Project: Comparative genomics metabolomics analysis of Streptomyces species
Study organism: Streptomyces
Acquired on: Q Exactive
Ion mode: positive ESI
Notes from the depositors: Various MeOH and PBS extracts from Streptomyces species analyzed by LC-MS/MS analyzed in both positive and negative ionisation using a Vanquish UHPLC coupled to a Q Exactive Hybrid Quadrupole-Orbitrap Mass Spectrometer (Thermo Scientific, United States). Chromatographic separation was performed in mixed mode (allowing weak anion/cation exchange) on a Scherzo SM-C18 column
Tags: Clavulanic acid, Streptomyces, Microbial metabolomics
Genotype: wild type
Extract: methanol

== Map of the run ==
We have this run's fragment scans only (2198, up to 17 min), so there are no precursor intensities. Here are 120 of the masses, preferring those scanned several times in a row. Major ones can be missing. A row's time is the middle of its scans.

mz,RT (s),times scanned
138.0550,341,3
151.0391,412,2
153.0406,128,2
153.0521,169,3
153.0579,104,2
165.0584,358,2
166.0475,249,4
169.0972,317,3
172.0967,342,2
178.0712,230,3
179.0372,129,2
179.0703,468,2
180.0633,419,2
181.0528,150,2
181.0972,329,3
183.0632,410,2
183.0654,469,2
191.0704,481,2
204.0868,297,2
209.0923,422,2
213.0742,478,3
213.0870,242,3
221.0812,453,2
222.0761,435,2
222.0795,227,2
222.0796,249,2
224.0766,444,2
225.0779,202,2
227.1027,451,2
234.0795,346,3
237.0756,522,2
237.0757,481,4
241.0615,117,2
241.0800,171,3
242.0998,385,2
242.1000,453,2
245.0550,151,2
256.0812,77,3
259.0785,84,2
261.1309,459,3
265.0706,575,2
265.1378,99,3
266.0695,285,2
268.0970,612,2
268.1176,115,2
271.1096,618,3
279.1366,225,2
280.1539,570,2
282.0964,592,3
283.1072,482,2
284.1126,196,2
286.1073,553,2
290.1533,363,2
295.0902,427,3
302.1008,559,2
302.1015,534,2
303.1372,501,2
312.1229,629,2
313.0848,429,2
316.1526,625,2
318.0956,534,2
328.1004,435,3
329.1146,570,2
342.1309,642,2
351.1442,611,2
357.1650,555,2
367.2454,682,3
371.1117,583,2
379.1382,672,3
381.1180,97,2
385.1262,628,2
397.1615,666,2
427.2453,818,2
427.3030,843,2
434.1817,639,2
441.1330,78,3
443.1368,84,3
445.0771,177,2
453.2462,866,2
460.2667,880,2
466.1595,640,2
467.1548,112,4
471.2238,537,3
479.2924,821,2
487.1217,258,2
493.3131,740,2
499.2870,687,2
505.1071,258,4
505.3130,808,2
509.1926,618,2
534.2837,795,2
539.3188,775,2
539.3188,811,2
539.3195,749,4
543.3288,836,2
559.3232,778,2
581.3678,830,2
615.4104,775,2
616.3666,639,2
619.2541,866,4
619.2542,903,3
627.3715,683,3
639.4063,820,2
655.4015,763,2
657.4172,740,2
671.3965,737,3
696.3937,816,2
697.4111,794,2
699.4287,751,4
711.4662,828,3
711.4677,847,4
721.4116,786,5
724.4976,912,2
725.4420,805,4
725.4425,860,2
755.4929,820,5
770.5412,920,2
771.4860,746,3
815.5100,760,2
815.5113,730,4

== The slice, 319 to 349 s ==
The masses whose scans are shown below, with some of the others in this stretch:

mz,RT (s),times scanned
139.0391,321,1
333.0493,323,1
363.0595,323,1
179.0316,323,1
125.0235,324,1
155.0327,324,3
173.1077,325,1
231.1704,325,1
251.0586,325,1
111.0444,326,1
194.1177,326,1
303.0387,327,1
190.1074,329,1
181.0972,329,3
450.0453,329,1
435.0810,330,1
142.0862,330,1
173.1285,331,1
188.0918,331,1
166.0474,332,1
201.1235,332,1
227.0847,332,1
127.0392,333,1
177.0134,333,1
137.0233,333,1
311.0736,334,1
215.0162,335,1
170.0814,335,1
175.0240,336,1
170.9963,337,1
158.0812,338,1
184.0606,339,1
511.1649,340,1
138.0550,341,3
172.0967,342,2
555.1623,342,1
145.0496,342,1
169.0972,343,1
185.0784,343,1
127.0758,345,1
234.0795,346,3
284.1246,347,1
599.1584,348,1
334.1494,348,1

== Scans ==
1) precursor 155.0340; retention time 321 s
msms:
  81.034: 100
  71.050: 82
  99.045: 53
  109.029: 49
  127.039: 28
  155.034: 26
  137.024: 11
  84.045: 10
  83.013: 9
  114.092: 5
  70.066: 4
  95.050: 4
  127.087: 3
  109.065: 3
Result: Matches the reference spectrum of patulin. Formula C7H6O4, ion [M+H]+, structure O1C(=O)C=C2C1=CCOC2O. (Organoheterocyclic compounds > Pyrans).
Assigned peaks:
155.034 C7H7O4+ precursor
137.024 C7H5O3+
127.039 C6H7O3+
109.029 C6H5O2+
99.045 C5H7O2+
83.013 C4H3O2+
81.034 C5H5O+
71.050 C4H7O+

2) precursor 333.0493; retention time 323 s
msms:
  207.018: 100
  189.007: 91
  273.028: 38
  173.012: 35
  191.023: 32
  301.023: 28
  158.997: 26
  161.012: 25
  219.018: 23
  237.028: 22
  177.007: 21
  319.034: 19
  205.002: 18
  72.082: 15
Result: Likely metal adduct ion. Confidence 0.59.

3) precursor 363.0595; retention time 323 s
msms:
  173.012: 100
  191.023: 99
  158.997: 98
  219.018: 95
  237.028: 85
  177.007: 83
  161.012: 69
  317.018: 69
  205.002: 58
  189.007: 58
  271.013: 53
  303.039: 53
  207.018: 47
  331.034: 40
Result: Neutral losses: CH4O to 331.034, C2H6O to 317.018, C2H4O2 to 303.039. No formula scored well. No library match.

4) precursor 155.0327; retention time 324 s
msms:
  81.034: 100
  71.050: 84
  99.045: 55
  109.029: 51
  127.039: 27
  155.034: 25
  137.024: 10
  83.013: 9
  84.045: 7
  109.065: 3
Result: Neutral losses: CO to 127.039. By mass alone: 127.039 C6H7O3+, 109.029 C6H5O2+, 99.045 C5H7O2+, 83.013 C4H3O2+, 81.034 C5H5O+, 71.050 C4H7O+. No formula scored well. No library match.

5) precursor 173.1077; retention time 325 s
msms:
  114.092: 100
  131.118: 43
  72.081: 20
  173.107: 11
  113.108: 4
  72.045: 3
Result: No formula scored well. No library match.

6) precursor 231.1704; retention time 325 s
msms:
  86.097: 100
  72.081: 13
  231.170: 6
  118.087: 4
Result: Tentatively H-Ile-Val-OH, CCC(C)C(N)C(=O)NC(C(=O)O)C(C)C or a related isomer (C11H22N2O3, [M+H]+). Confidence 0.58. Class: Carboxylic acids and derivatives.
Assigned peaks:
231.170 C11H23N2O3+ precursor
86.097 C5H12N+
72.081 C4H10N+
Ranked candidates for C11H22N2O3 [M+H]+:
H-Ile-Val-OH, CCC(C)C(N)C(=O)NC(C(=O)O)C(C)C, p=0.26
Leucylvaline, CC(C)CC(N)C(=O)NC(C(=O)O)C(C)C, p=0.06
not listed, p=0.68

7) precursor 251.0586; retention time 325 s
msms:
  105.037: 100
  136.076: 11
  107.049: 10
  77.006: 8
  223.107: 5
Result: Candidate ion formulas, none certain: C9H15O6S+ 0.84. Top candidate: [M+H]+ of C9H14O6S. If C9H15O6S+: assigned product ions: 107.049 C7H7O+, 105.037 C4H9OS+, 77.006 C2H5OS+. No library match.

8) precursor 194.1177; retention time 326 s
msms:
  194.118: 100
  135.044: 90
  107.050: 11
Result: The ion is C11H16NO2+. Confidence 1.00.
Assigned peaks:
194.118 C11H16NO2+ precursor
135.044 C8H7O2+
107.050 C7H7O+

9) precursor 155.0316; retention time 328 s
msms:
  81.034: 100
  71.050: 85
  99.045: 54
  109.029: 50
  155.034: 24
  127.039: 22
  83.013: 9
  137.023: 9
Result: C7H7O4+; most likely C7H6O4 as [M+H]+. No structure assigned. Confidence 0.85.
Assigned peaks:
155.034 C7H7O4+ precursor
137.023 C7H5O3+
127.039 C6H7O3+
109.029 C6H5O2+
99.045 C5H7O2+
83.013 C4H3O2+
81.034 C5H5O+
71.050 C4H7O+

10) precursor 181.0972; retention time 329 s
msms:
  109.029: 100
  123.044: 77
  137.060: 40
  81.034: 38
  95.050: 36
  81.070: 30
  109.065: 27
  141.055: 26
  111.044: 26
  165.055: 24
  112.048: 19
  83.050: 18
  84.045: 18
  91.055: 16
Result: Ion formula probably C9H13N2O2+. Confidence 0.79.
Assigned peaks:
137.060 C8H9O2+
123.044 C7H7O2+
111.044 C6H7O2+
109.065 C7H9O+
109.029 C6H5O2+
95.050 C6H7O+
91.055 C7H7+
84.045 C4H6NO+
83.050 C5H7O+
81.070 C6H9+
81.034 C5H5O+

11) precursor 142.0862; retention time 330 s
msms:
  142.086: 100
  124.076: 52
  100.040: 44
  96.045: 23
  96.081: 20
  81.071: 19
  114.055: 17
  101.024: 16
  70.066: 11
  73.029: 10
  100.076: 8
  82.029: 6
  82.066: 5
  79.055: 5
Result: The ion is C7H12NO2+. Confidence 0.97.
Assigned peaks:
142.086 C7H12NO2+ precursor
124.076 C7H10NO+
114.055 C5H8NO2+
100.076 C5H10NO+
100.040 C4H6NO2+
96.081 C6H10N+
96.045 C5H6NO+
82.066 C5H8N+
82.029 C4H4NO+
81.071 C6H9+
79.055 C6H7+
73.029 C3H5O2+
70.066 C4H8N+

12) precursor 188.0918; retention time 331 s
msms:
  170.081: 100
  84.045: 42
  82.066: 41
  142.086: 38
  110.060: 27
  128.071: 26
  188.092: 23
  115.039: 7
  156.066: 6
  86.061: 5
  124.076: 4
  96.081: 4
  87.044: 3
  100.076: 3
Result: C8H14NO4+; most likely C8H13NO4 as [M+H]+. No structure assigned. Confidence 0.74.
Assigned peaks:
188.092 C8H14NO4+ precursor
170.081 C8H12NO3+
156.066 C7H10NO3+
142.086 C7H12NO2+
128.071 C6H10NO2+
115.039 C5H7O3+
110.060 C6H8NO+
86.061 C4H8NO+
84.045 C4H6NO+
82.066 C5H8N+

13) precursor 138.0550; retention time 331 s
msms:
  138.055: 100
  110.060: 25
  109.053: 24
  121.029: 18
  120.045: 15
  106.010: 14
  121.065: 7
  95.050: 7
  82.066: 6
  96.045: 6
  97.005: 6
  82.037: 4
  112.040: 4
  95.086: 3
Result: The ion is C7H8NO2+. Confidence 1.00.
Assigned peaks:
138.055 C7H8NO2+ precursor
121.029 C7H5O2+
120.045 C7H6NO+
112.040 C5H6NO2+
110.060 C6H8NO+
109.053 C6H7NO+•
96.045 C5H6NO+
95.050 C6H7O+
82.066 C5H8N+

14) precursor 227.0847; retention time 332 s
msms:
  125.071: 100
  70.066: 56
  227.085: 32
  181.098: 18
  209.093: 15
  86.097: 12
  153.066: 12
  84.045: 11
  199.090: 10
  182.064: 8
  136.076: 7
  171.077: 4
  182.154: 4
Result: Ion formula probably C10H15N2O2S+. Confidence 0.69.
Assigned peaks:
227.085 C10H15N2O2S+ precursor
199.090 C9H15N2OS+
182.064 C9H12NOS+
181.098 C9H13N2O2+
153.066 C7H9N2O2+
136.076 C8H10NO+
125.071 C6H9N2O+
86.097 C5H12N+
84.045 C4H6NO+
70.066 C4H8N+

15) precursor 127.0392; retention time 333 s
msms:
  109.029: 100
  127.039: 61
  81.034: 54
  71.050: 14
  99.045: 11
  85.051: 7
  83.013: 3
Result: The ion is C6H7O3+. Confidence 1.00.
Assigned peaks:
127.039 C6H7O3+ precursor
109.029 C6H5O2+
99.045 C5H7O2+
81.034 C5H5O+
71.050 C4H7O+

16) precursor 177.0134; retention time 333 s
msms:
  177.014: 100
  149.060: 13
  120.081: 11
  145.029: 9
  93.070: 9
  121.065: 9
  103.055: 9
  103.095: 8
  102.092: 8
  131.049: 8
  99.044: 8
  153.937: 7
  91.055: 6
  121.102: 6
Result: No formula scored well. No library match.

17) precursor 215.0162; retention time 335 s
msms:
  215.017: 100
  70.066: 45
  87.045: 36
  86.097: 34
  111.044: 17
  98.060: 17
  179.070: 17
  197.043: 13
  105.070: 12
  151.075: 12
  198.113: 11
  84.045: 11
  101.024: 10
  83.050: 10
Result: By mass alone: 101.024 C4H5O3+, 87.045 C4H7O2+. No formula scored well. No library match.

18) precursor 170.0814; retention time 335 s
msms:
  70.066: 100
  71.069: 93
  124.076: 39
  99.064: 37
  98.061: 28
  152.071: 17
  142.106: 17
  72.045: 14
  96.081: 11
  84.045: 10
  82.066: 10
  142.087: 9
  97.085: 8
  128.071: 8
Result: The ion is C8H12NO3+. Confidence 0.98.
Assigned peaks:
152.071 C8H10NO2+
142.087 C7H12NO2+
128.071 C6H10NO2+
124.076 C7H10NO+
98.061 C5H8NO+
96.081 C6H10N+
84.045 C4H6NO+
82.066 C5H8N+
72.045 C3H6NO+
70.066 C4H8N+

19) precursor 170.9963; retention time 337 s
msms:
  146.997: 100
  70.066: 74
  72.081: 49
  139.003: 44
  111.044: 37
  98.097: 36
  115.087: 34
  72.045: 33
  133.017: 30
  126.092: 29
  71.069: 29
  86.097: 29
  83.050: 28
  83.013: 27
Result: By mass alone: 83.013 C4H3O2+. No formula scored well. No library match.

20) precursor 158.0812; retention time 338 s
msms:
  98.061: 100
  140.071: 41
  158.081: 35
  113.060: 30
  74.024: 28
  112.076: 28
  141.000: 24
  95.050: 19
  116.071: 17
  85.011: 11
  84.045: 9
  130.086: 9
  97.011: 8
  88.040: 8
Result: The ion is C7H12NO3+. Confidence 0.98.
Assigned peaks:
158.081 C7H12NO3+ precursor
140.071 C7H10NO2+
130.086 C6H12NO2+
116.071 C5H10NO2+
113.060 C6H9O2+
112.076 C6H10NO+
98.061 C5H8NO+
95.050 C6H7O+
88.040 C3H6NO2+
84.045 C4H6NO+
74.024 C2H4NO2+

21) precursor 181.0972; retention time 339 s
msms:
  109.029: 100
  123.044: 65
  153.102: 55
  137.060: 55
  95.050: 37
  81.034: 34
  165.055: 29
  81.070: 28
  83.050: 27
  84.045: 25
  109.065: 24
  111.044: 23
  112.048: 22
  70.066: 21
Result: Ion formula probably C9H13N2O2+. Confidence 0.79.
Assigned peaks:
153.102 C8H13N2O+
137.060 C8H9O2+
123.044 C7H7O2+
111.044 C6H7O2+
109.065 C7H9O+
109.029 C6H5O2+
95.050 C6H7O+
84.045 C4H6NO+
83.050 C5H7O+
81.070 C6H9+
81.034 C5H5O+
70.066 C4H8N+

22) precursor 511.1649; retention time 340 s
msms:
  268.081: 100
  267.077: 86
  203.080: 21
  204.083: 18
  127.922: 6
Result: Ion formula probably C20H32N4NaO6S2+. Confidence 0.88. Class: Carboxylic acids and derivatives.
Assigned peaks:
204.083 C10H15NNaS+
203.080 C9H12N2NaO2+

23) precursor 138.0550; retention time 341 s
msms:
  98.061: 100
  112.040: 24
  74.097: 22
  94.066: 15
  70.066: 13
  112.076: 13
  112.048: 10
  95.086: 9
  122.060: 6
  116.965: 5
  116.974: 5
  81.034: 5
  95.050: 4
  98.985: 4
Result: The ion is C7H8NO2+. Confidence 0.94.
Assigned peaks:
112.040 C5H6NO2+
95.050 C6H7O+
94.066 C6H8N+
81.034 C5H5O+

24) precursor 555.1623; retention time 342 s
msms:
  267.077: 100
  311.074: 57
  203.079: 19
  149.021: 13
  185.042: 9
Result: No formula scored well. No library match.

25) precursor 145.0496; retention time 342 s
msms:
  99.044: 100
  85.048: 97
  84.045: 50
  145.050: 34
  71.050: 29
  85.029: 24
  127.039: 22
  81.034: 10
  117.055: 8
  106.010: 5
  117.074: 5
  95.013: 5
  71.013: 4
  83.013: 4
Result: The ion is C6H9O4+. Confidence 1.00.
Assigned peaks:
145.050 C6H9O4+ precursor
127.039 C6H7O3+
117.055 C5H9O3+
99.044 C5H7O2+
95.013 C5H3O2+
85.029 C4H5O2+
81.034 C5H5O+
71.050 C4H7O+

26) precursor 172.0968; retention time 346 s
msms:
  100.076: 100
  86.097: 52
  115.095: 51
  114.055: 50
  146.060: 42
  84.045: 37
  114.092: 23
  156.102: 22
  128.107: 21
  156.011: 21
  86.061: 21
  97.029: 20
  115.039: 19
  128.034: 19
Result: The ion is C8H14NO3+. Confidence 0.99.
Assigned peaks:
128.107 C7H14NO+
128.034 C5H6NO3+
115.039 C5H7O3+
114.092 C6H12NO+
114.055 C5H8NO2+
100.076 C5H10NO+
97.029 C5H5O2+
86.097 C5H12N+
86.061 C4H8NO+
84.045 C4H6NO+

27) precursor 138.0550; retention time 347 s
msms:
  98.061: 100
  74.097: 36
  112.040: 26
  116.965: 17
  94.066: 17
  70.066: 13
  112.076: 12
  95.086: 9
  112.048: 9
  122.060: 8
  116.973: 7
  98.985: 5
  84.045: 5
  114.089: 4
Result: The ion is C7H8NO2+. Confidence 0.94.
Assigned peaks:
112.040 C5H6NO2+
94.066 C6H8N+
84.045 C4H6NO+

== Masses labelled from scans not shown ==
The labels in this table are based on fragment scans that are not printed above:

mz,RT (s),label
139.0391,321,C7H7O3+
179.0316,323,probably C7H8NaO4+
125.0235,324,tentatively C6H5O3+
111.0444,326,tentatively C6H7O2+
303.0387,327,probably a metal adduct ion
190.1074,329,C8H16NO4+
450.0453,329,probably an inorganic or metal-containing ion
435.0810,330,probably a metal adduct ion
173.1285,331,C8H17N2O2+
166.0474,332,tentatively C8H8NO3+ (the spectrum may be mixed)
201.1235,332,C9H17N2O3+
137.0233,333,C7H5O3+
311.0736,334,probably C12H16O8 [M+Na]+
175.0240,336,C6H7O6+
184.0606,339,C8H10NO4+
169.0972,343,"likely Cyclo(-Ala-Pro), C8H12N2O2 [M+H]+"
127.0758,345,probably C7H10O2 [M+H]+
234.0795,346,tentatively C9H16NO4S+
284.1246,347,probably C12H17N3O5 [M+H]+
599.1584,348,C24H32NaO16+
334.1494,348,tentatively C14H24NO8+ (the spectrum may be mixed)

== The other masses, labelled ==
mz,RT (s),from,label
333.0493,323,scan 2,probably a metal adduct ion
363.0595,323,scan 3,not assigned
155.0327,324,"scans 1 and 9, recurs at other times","putatively patulin, C7H6O4 [M+H]+ (perhaps background, or a peak's tail)"
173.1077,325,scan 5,not assigned
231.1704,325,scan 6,"tentatively H-Ile-Val-OH or an isomer, C11H22N2O3 [M+H]+"
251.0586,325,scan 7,not assigned
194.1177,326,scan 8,C11H16NO2+
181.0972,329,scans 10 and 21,tentatively C9H13N2O2+
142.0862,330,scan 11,C7H12NO2+
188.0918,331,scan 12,probably C8H13NO4 [M+H]+
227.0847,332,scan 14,tentatively C10H15N2O2S+
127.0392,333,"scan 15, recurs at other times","C6H7O3+ (perhaps background, or a peak's tail)"
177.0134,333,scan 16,not assigned
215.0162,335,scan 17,not assigned
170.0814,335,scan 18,C8H12NO3+
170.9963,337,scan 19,not assigned
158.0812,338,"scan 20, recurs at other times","C7H12NO3+ (perhaps background, or a peak's tail)"
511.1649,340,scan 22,tentatively C20H32N4NaO6S2+
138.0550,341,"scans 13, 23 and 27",C7H8NO2+
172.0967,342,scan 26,C8H14NO3+
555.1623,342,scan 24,not assigned
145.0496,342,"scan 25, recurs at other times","C6H9O4+ (perhaps background, or a peak's tail)"
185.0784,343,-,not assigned